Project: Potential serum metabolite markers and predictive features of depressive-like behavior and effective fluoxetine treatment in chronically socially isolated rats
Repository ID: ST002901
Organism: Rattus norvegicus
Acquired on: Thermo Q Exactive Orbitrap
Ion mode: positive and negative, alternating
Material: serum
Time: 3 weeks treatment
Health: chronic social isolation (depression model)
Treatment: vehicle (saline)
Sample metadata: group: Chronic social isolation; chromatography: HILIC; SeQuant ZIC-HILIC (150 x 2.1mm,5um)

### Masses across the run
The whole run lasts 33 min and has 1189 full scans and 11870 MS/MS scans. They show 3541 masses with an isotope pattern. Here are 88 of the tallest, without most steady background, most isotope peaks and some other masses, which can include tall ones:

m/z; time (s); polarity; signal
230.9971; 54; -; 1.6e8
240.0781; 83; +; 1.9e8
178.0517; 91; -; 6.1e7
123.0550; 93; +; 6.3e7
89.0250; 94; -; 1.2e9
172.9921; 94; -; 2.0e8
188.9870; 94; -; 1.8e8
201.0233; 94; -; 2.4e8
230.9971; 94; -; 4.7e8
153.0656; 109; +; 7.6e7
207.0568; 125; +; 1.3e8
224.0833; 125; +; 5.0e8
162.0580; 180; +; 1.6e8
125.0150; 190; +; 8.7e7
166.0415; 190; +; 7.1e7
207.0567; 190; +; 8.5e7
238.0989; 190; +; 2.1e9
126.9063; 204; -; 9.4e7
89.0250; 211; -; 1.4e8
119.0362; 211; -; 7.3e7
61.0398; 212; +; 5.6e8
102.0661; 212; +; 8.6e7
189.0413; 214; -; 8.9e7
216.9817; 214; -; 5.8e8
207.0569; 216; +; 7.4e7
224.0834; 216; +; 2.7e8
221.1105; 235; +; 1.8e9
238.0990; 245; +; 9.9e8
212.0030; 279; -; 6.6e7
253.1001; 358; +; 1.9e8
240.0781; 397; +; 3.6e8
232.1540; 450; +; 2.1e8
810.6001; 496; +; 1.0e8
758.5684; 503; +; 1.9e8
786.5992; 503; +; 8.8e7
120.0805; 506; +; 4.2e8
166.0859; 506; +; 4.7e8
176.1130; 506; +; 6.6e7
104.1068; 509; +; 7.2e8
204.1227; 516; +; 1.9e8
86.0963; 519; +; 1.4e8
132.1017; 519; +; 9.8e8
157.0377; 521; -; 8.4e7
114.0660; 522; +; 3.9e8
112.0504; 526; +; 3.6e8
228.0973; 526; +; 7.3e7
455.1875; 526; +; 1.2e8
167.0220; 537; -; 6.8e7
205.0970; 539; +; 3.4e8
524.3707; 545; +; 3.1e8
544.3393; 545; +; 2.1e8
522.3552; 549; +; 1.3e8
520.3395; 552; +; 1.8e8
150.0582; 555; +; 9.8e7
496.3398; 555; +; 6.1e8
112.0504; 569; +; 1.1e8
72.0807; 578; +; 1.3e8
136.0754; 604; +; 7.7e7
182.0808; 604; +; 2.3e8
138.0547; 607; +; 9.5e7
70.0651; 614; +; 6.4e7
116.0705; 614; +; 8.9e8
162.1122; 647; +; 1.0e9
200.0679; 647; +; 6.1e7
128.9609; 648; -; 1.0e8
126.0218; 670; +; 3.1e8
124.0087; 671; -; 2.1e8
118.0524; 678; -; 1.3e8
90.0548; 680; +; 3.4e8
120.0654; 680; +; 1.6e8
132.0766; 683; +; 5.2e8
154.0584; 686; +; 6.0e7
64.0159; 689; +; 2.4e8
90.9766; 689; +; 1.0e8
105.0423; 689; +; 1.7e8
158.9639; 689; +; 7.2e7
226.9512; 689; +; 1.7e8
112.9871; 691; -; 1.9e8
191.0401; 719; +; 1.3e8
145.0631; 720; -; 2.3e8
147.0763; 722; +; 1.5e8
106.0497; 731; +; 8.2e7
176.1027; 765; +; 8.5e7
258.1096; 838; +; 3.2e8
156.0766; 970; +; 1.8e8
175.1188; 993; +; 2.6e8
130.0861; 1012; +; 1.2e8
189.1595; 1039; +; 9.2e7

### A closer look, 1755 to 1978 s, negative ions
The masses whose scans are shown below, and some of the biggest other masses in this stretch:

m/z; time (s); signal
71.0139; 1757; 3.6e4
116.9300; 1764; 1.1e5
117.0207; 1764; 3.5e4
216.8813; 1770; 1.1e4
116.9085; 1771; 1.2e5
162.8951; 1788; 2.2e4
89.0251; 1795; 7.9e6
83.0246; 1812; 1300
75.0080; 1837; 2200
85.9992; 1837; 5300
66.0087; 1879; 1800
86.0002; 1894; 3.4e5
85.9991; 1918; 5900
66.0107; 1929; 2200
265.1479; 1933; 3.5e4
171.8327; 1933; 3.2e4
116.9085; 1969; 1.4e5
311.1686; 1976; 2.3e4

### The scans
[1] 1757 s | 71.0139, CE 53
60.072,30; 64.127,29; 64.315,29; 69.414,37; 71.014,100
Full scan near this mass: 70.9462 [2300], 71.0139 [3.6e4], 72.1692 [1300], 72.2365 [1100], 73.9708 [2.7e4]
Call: Best ion formula, uncertain: C3H3O2-. This ion alone may not settle the call. Some main peaks are unassigned, so the spectrum may be mixed.

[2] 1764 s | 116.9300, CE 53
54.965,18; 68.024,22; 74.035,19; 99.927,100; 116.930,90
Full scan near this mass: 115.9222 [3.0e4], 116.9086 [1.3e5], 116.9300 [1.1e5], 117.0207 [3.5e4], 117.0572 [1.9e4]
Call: Reads as inorganic or metal-containing ion. The spectrum may be mixed.

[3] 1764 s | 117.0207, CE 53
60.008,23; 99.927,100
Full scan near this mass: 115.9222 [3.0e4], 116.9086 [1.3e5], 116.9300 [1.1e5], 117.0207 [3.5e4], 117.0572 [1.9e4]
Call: Reads as inorganic or metal-containing ion. A better scan would help confirm this. The spectrum may be mixed.

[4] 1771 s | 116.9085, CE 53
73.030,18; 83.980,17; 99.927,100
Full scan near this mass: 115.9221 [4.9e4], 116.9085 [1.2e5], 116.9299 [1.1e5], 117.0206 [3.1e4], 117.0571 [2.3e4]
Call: Reads as inorganic or metal-containing ion. A better scan would help confirm this. The spectrum may be mixed.

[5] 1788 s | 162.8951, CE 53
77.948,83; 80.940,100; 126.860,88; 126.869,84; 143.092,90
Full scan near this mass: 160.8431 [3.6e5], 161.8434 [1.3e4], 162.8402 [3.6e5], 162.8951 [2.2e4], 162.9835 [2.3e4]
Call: Reads as inorganic or metal-containing ion. The spectrum may be mixed.

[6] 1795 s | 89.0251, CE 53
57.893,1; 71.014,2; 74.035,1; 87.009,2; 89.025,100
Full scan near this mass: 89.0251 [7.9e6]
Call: C3H5O3-; most likely C3H6O3 as [M-H]-. No structure assigned.

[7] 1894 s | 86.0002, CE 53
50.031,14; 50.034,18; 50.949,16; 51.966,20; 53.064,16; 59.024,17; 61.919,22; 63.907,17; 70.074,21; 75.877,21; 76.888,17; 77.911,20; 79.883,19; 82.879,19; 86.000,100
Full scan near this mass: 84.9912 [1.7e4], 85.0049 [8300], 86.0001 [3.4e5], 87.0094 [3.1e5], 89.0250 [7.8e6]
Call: Reads as inorganic or metal-containing ion.

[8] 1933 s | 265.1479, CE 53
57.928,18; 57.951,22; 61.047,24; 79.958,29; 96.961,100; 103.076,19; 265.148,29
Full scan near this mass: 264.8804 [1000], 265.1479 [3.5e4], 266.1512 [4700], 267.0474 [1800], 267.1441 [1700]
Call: C12H25O4S-; most likely C12H26O4S as [M-H]-. No structure assigned.
Fragment ions:
- 96.961: HO4S- (loss of C12H24)
- 103.076: C5H11O2- (loss of C7H14O2S)
- 265.148: C12H25O4S- (precursor)

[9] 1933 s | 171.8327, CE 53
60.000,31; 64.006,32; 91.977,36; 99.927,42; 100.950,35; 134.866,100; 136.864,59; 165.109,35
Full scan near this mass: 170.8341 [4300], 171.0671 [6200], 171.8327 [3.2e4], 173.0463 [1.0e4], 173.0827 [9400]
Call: Reads as inorganic or metal-containing ion.

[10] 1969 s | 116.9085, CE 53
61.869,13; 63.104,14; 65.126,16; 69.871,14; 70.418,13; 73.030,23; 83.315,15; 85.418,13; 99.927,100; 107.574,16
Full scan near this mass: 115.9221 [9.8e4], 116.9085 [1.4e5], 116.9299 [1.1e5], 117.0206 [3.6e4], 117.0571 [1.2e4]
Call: Reads as inorganic or metal-containing ion. A better scan would help confirm this. The spectrum may be mixed.

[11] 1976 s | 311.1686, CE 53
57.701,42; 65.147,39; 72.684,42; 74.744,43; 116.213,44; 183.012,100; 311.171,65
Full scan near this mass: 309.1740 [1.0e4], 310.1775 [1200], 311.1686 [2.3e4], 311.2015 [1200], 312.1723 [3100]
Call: Composition C17H27O3S-; not identified further. A better scan would help confirm this. Some main peaks are unassigned, so the spectrum may be mixed.

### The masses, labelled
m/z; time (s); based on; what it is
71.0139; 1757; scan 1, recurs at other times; tentatively C3H3O2- (the spectrum may be mixed) (perhaps background, or a peak's tail)
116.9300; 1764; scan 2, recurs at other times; probably an inorganic or metal-containing ion (perhaps background, or a peak's tail)
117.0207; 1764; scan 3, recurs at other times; probably an inorganic or metal-containing ion (perhaps background, or a peak's tail)
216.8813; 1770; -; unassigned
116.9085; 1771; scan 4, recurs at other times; probably an inorganic or metal-containing ion (perhaps background, or a peak's tail)
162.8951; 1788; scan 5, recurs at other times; probably an inorganic or metal-containing ion (perhaps background, or a peak's tail)
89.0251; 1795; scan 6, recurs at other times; probably C3H6O3 [M-H]- (perhaps background, or a peak's tail)
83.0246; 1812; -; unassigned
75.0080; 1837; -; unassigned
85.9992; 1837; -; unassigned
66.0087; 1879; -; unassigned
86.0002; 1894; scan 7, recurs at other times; probably an inorganic or metal-containing ion (perhaps background, or a peak's tail)
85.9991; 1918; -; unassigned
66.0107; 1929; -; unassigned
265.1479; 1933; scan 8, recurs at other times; probably C12H26O4S [M-H]- (perhaps background, or a peak's tail)
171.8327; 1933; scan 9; probably an inorganic or metal-containing ion
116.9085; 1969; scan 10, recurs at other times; probably an inorganic or metal-containing ion (perhaps background, or a peak's tail)
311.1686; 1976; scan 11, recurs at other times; probably C17H27O3S- (the spectrum may be mixed) (perhaps background, or a peak's tail)